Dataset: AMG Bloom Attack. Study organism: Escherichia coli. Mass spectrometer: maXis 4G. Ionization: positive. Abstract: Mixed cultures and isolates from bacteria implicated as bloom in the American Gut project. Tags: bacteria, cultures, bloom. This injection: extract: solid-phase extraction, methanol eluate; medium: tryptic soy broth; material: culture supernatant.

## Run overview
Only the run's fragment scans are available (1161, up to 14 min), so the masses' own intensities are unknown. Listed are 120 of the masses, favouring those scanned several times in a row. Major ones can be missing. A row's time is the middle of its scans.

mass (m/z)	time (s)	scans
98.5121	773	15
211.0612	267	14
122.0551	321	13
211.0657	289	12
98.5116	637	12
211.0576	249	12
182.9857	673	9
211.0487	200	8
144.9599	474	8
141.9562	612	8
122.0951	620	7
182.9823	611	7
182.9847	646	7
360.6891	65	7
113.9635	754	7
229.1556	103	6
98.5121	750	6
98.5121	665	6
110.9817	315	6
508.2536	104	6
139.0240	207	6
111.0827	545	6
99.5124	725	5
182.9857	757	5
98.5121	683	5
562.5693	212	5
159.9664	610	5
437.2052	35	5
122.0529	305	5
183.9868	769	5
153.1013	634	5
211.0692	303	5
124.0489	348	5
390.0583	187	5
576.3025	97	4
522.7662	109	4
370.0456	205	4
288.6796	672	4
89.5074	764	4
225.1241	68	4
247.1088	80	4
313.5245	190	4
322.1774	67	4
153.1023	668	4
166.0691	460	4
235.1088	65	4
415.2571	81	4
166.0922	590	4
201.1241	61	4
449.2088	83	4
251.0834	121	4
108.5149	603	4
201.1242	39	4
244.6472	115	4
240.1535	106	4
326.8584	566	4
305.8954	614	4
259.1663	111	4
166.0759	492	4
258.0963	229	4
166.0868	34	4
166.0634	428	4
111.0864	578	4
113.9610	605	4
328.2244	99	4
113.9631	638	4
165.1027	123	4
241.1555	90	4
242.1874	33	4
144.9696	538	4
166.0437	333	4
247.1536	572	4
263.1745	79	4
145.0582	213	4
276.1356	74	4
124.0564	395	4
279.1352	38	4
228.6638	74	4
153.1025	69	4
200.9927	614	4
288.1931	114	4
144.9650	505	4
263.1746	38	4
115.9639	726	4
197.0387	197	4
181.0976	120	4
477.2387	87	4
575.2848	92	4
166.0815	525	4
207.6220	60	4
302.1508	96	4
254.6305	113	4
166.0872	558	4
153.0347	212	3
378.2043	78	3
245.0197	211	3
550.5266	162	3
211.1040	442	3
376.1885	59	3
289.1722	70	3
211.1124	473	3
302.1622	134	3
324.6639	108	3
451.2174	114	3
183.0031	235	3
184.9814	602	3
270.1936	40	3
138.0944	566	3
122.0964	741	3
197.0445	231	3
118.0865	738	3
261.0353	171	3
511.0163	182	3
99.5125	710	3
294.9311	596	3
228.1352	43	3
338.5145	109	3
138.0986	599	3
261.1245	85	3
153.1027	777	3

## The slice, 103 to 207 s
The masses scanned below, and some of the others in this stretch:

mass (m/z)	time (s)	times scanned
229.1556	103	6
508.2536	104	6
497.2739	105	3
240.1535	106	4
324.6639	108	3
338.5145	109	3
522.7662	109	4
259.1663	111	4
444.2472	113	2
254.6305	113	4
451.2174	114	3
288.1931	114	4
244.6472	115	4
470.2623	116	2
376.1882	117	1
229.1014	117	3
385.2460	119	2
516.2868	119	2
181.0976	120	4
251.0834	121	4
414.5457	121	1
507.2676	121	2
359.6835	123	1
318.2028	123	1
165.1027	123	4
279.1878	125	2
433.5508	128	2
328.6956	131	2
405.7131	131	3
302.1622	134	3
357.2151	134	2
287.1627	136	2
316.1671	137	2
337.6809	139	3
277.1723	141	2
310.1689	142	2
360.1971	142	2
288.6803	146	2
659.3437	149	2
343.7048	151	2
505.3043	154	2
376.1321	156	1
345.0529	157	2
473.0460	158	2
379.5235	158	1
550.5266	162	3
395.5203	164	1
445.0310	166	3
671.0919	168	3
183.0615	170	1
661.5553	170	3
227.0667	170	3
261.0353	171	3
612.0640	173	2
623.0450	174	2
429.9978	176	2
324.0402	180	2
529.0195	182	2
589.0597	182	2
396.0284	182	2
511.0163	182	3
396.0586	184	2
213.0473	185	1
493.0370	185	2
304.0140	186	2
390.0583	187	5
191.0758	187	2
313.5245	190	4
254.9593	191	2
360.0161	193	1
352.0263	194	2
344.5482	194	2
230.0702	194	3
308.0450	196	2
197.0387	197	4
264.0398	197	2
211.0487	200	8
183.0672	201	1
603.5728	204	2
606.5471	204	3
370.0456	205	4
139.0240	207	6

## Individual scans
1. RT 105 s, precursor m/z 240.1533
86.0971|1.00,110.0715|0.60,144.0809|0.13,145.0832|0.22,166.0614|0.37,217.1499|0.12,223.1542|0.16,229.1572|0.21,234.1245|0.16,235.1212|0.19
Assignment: Small ions: 86.0971 C5H12N+. Commonly read as 86.0971 (leucine or isoleucine immonium), though other structures fit.

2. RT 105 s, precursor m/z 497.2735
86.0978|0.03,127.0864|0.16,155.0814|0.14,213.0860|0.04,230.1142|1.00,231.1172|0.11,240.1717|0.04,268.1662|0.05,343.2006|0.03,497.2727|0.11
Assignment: [M+H]+ of C22H36N6O7; a weak lead is CCC(C)C(NC(=O)C1CCCN1C(=O)CN)C(=O)N1CCCC1C(=O)NC(CC(N)=O)C(=O)O or something close to it. (p = 0.52).
Annotated peaks: 127.0864: C6H11N2O+; 155.0814: C7H11N2O2+; 230.1142: C9H16N3O4+; 497.2727: C22H37N6O7+ precursor

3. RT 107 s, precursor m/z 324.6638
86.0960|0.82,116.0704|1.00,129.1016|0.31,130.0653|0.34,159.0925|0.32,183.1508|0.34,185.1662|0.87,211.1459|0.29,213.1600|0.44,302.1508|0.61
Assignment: Small ions: 116.0704 C5H10NO2+, 86.0960 C5H12N+. Commonly read as 86.0960 (leucine or isoleucine immonium), though other structures fit.

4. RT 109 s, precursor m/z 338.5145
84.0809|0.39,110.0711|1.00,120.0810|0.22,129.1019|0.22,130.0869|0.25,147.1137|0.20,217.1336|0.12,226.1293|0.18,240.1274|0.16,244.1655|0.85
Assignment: Small ions: 120.0810 C8H10N+, 84.0809 C5H10N+. Commonly read as 120.0810 (phenylalanine immonium), 84.0809 (lysine or pipecolate immonium), though other structures fit.

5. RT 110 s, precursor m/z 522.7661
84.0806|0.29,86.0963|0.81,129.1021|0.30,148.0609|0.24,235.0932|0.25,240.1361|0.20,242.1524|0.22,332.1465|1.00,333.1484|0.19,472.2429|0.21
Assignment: Small ions: 86.0963 C5H12N+, 84.0806 C5H10N+. Commonly read as 86.0963 (leucine or isoleucine immonium), 84.0806 (lysine or pipecolate immonium), though other structures fit.

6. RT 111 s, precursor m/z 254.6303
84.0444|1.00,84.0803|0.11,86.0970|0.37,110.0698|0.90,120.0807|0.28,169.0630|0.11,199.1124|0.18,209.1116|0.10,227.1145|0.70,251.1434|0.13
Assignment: Not annotated.

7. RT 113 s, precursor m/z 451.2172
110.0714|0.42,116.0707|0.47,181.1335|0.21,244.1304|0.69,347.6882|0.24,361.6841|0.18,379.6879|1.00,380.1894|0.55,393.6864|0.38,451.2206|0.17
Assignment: Small ions: 116.0707 C5H10NO2+.

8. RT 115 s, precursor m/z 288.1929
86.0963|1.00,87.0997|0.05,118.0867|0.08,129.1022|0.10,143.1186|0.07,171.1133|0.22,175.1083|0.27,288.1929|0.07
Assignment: [M+H]+ of C13H25N3O4; a weak lead is Ile-Gly-Val, CCC(C)C(N)C(=O)NCC(=O)NC(C(=O)O)C(C)C or something close to it. (p = 0.56). Class: Polypeptides.
Annotated peaks: 86.0963: C5H12N+; 118.0867: C5H12NO2+; 129.1022: C6H13N2O+; 143.1186: C7H15N2O+; 171.1133: C8H15N2O2+; 175.1083: C7H15N2O3+; 288.1929: C13H26N3O4+ precursor

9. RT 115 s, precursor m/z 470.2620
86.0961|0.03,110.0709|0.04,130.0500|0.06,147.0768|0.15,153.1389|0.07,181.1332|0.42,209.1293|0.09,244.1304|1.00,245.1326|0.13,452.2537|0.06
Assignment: Best ion formula, uncertain: C21H36N5O7+. Another ion of the same compound would help confirm this. (p = 0.57).
Annotated peaks: 130.0500: C5H8NO3+; 147.0768: C5H11N2O3+; 153.1389: C9H17N2+; 181.1332: C10H17N2O+; 209.1293: C11H17N2O2+; 452.2537: C21H34N5O6+

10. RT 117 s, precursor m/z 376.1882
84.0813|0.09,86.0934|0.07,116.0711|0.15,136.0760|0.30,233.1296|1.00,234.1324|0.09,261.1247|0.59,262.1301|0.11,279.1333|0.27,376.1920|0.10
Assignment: [M+H]+ of C19H25N3O5; probably Pro-Tyr-Pro, O=C(NC(Cc1ccc(O)cc1)C(=O)N1CCCC1C(=O)O)C1CCCN1 or a near isomer. (p = 0.71).
Annotated peaks: 84.0813: C5H10N+; 116.0711: C5H10NO2+; 136.0760: C8H10NO+; 261.1247: C14H17N2O3+; 279.1333: C14H19N2O4+

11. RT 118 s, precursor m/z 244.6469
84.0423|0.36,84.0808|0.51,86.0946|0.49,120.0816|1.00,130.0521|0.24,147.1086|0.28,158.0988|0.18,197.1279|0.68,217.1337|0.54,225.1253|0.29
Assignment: Not annotated.

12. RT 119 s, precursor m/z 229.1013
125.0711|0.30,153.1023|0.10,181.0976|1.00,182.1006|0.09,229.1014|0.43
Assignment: [M+H]+ of C10H16N2O2S; a weak lead is cyclo(methionylpropyl), CSCCC1NC(=O)C2CCCN2C1=O or something close to it. (p = 0.60).
Annotated peaks: 125.0711: C6H9N2O+; 153.1023: C8H13N2O+; 181.0976: C9H13N2O2+; 229.1014: C10H17N2O2S+ precursor

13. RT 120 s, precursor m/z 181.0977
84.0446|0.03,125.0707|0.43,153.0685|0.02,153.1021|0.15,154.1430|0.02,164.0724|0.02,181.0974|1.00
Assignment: Composition C9H13N2O2+; not identified further. A better scan would help confirm this. (p = 0.97).
Annotated peaks: 84.0446: C4H6NO+; 125.0707: C6H9N2O+; 153.1021: C8H13N2O+; 181.0974: C9H13N2O2+ precursor

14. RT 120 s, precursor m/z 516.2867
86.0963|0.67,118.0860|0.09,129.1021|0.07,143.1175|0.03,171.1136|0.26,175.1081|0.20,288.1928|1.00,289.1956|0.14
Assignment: Small ions: 118.0860 C5H12NO2+, 86.0963 C5H12N+. Commonly read as 86.0963 (leucine or isoleucine immonium), though other structures fit.

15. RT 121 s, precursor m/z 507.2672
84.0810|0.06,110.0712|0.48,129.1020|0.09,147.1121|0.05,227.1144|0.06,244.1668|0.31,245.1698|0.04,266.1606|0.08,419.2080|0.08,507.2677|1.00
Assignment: Small ions: 84.0810 C5H10N+. Ranked ion formulas (unconfirmed): C21H39N4O10+, score 0.27.

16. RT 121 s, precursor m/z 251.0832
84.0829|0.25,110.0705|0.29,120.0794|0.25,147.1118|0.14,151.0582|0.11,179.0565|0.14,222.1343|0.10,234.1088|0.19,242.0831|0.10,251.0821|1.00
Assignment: Elutes with scan 12, and the two masses fit one molecule, C10H16N2O2S, as [M+H]+ there and [M+Na]+ here. That would make the ion C10H16N2NaO2S+.

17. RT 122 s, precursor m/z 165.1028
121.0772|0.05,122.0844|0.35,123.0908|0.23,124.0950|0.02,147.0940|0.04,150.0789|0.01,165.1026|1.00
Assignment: C9H13N2O+; most likely C9H12N2O as [M+H]+. No structure assigned. (p = 1.00). Class: Diazines.
Annotated peaks: 121.0772: C7H9N2+; 123.0908: C7H11N2+; 165.1026: C9H13N2O+ precursor

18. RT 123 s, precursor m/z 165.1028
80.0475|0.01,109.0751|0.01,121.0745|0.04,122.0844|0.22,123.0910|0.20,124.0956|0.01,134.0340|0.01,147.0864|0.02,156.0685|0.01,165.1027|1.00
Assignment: C9H13N2O+; most likely C9H12N2O as [M+H]+. No structure assigned. (p = 0.98). Class: Diazines.
Annotated peaks: 109.0751: C6H9N2+; 121.0745: C7H9N2+; 123.0910: C7H11N2+; 165.1027: C9H13N2O+ precursor

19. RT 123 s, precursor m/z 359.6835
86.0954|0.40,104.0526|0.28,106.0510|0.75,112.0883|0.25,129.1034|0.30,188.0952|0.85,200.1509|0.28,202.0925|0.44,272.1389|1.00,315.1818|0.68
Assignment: Small ions: 129.1034 C6H13N2O+, 86.0954 C5H12N+. Commonly read as 86.0954 (leucine or isoleucine immonium), though other structures fit.

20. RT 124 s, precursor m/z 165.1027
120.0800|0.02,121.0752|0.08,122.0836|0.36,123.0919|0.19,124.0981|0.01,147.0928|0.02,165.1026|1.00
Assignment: C9H13N2O+; most likely C9H12N2O as [M+H]+. No structure assigned. (p = 1.00). Class: Diazines.
Annotated peaks: 120.0800: C8H10N+; 121.0752: C7H9N2+; 123.0919: C7H11N2+; 147.0928: C9H11N2+; 165.1026: C9H13N2O+ precursor

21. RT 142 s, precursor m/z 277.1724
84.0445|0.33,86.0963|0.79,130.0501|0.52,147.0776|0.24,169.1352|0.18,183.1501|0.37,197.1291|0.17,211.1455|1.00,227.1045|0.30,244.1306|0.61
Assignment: Small ions: 86.0963 C5H12N+. Commonly read as 86.0963 (leucine or isoleucine immonium), though other structures fit.

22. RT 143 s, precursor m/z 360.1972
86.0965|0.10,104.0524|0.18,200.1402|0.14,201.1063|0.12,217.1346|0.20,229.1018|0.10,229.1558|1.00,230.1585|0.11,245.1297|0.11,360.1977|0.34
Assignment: C16H30N3O4S+; most likely C16H29N3O4S as [M+H]+. No structure assigned. (p = 0.91).
Annotated peaks: 86.0965: C5H12N+; 104.0524: C4H10NS+; 201.1063: C9H17N2OS+; 229.1558: C11H21N2O3+; 360.1977: C16H30N3O4S+ precursor
Possible structures for C16H29N3O4S [M+H]+ (probability): Met-Pro-Ile, CCC(C)C(NC(=O)C1CCCN1C(=O)C(N)CCSC)C(=O)O: 0.26; Met-Pro-Leu, CSCCC(N)C(=O)N1CCCC1C(=O)NC(CC(C)C)C(=O)O: 0.21; other: 0.53

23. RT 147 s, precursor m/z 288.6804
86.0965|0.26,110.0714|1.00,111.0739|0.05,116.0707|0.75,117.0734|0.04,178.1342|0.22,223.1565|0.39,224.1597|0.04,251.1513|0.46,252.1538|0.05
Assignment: Small ions: 86.0965 C5H12N+. Commonly read as 86.0965 (leucine or isoleucine immonium), though other structures fit.

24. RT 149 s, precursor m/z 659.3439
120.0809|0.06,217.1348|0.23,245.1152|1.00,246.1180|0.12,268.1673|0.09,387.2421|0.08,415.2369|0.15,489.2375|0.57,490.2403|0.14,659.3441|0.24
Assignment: [M+H]+ of C32H46N6O9; probably CC(NC(=O)C(N)C(C)C)C(=O)N1CCCC1C(=O)NC(Cc1ccccc1)C(=O)N1CCCC1C(=O)NC(CCC(=O)O)C(=O)O or a near isomer. (p = 0.79). Class: Carboxylic acids and derivatives.
Annotated peaks: 120.0809: C8H10N+; 217.1348: C13H17N2O+; 659.3441: C32H47N6O9+ precursor

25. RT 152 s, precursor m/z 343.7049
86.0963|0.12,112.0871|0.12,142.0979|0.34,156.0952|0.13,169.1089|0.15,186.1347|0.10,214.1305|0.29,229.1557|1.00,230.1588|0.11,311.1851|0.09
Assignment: Small ions: 86.0963 C5H12N+.

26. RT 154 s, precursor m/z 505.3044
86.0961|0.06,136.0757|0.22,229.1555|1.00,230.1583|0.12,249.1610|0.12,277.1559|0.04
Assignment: [M+H]+ of C26H40N4O6; a weak lead is CCC(C)C(NC(=O)C1CCCN1C(=O)C(NC(=O)C(N)Cc1ccc(O)cc1)C(C)CC)C(=O)O or something close to it. (p = 0.53).
Annotated peaks: 86.0961: C5H12N+; 136.0757: C8H10NO+; 229.1555: C11H21N2O3+
Possible structures for C26H40N4O6 [M+H]+ (probability): CCC(C)C(NC(=O)C1CCCN1C(=O)C(NC(=O)C(N)Cc1ccc(O)cc1)C(C)CC)C(=O)O: 0.38; CCC(C)C(NC(=O)C1CCCN1C(=O)C(CC(C)C)NC(=O)C(N)Cc1ccc(O)cc1)C(=O)O (in silico): 0.03; CCC(C)C(NC(=O)C(N)Cc1ccc(O)cc1)C(=O)N1CCCC1C(=O)NC(CC(C)C)C(=O)O (in silico): 0.03; other: 0.56

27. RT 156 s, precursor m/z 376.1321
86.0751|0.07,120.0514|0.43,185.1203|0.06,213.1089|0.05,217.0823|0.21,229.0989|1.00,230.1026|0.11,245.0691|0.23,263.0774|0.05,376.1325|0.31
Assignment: Ranked ion formulas (unconfirmed): C18H22N3O4S+, score 0.67. If right, neutral C18H21N3O4S, [M+H]+.

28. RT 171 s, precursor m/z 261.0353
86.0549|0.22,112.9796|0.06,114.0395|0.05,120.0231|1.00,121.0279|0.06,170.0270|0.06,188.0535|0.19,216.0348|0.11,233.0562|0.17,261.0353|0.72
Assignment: Ranked ion formulas (unconfirmed): C12H9N2O3S+, score 0.15.

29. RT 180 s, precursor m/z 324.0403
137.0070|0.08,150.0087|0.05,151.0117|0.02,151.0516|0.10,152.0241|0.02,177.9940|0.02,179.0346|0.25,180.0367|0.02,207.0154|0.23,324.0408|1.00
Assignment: Not annotated.

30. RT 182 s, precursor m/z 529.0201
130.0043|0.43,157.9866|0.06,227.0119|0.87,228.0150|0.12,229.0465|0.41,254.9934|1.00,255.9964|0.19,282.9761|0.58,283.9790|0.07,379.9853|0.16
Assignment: Ranked ion formulas (unconfirmed): C18H13N2O17+, score 0.13.

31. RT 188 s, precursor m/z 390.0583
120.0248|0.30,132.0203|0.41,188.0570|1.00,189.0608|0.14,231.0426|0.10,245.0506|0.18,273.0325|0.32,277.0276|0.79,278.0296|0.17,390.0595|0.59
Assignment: Ranked ion formulas (unconfirmed): C17H16N3O4S2+, score 0.46.

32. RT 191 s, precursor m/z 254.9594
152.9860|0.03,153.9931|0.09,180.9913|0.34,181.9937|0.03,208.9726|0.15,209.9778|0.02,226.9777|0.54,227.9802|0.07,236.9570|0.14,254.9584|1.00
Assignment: Likely inorganic or metal-containing ion. (p = 0.80)

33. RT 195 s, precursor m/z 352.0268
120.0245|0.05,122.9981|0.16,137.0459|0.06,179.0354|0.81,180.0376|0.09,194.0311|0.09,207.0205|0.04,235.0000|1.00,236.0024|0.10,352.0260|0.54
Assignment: Ranked ion formulas (unconfirmed): C10H14N3O7S2+, score 0.12.

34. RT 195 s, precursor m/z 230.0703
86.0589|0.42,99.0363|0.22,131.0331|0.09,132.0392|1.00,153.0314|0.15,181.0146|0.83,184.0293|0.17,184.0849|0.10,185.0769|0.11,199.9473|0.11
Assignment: Mass differences fit C2H6O to 184.0293. Small ions: 86.0589 C4H8NO+.

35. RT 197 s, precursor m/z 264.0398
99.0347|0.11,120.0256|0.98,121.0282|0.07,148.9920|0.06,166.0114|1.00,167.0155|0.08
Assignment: Ranked ion formulas (unconfirmed): C5H16NO7P2+, score 0.27.

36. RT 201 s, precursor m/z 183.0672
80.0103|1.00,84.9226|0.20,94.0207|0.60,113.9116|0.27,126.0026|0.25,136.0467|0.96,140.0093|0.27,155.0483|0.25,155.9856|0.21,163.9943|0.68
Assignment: Not annotated.

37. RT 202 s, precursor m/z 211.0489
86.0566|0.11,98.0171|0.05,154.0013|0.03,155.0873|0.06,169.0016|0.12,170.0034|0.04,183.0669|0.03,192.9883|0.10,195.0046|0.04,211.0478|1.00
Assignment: Mass differences fit C3H6 to 169.0016.

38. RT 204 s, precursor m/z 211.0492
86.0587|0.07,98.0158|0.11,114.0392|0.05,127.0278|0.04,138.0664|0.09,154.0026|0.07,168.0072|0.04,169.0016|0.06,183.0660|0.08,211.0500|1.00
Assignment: Mass differences fit C3H6 to 169.0016.

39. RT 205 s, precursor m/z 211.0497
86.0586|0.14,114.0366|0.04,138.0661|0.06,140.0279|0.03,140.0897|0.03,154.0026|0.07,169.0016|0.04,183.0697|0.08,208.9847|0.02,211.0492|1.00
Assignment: Mass differences fit C3H6 to 169.0016.

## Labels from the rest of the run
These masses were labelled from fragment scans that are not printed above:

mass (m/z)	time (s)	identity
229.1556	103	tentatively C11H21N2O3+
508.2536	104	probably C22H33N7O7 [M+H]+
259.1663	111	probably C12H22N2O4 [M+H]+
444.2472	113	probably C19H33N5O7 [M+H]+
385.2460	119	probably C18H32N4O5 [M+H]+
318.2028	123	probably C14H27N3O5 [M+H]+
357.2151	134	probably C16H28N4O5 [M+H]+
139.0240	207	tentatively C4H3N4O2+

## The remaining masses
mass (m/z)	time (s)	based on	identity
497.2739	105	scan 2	tentatively CCC(C)C(NC(=O)C1CCCN1C(=O)CN)C(=O)N1CCCC1C(=O)NC(CC(N)=O)C(=O)O or an isomer, C22H36N6O7 [M+H]+
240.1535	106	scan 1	unknown
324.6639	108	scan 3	unknown
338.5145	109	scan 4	unknown
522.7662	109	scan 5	unknown
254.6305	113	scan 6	unknown
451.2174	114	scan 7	unknown
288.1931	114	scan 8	tentatively Ile-Gly-Val or an isomer, C13H25N3O4 [M+H]+
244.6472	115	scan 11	unknown
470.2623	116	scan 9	tentatively C21H36N5O7+
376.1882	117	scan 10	likely Pro-Tyr-Pro or an isomer, C19H25N3O5 [M+H]+
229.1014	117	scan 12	tentatively cyclo(methionylpropyl) or an isomer, C10H16N2O2S [M+H]+
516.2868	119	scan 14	unknown
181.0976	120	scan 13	probably C9H13N2O2+
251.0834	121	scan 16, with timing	probably [M+Na]+ of the molecule that gives 229.1014 (tentatively cyclo(methionylpropyl) or an isomer)
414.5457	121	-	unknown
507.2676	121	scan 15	unknown
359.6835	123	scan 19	unknown
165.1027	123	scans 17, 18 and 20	probably C9H12N2O [M+H]+
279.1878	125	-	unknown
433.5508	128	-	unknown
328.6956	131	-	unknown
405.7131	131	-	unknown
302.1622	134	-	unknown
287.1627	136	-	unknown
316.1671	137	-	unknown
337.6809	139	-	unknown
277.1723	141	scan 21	unknown
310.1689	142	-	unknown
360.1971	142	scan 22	probably C16H29N3O4S [M+H]+
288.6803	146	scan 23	unknown
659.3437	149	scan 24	likely CC(NC(=O)C(N)C(C)C)C(=O)N1CCCC1C(=O)NC(Cc1ccccc1)C(=O)N1CCCC1C(=O)NC(CCC(=O)O)C(=O)O or an isomer, C32H46N6O9 [M+H]+
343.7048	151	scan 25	unknown
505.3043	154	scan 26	tentatively CCC(C)C(NC(=O)C1CCCN1C(=O)C(NC(=O)C(N)Cc1ccc(O)cc1)C(C)CC)C(=O)O or an isomer, C26H40N4O6 [M+H]+
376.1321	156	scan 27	unknown
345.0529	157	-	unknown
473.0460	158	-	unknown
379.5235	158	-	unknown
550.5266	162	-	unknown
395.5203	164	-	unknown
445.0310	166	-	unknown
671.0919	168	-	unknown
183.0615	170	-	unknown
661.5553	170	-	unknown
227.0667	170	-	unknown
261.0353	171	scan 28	unknown
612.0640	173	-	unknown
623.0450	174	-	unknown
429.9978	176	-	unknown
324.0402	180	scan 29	unknown
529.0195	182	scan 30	unknown
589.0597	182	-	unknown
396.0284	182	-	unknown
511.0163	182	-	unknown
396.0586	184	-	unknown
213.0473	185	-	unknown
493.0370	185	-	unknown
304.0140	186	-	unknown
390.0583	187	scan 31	unknown
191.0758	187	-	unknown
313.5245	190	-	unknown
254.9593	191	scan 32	probably an inorganic or metal-containing ion
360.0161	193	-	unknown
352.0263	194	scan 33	unknown
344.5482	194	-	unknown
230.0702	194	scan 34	unknown
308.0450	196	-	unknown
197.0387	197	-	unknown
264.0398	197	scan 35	unknown
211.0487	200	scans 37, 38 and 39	unknown
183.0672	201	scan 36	unknown
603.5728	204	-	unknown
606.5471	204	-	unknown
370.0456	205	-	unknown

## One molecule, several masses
- At 117 s, 2 masses probably come from one molecule, tentatively cyclo(methionylpropyl) or an isomer (C10H16N2O2S): 229.1014 [M+H]+ and 251.0834 [M+Na]+.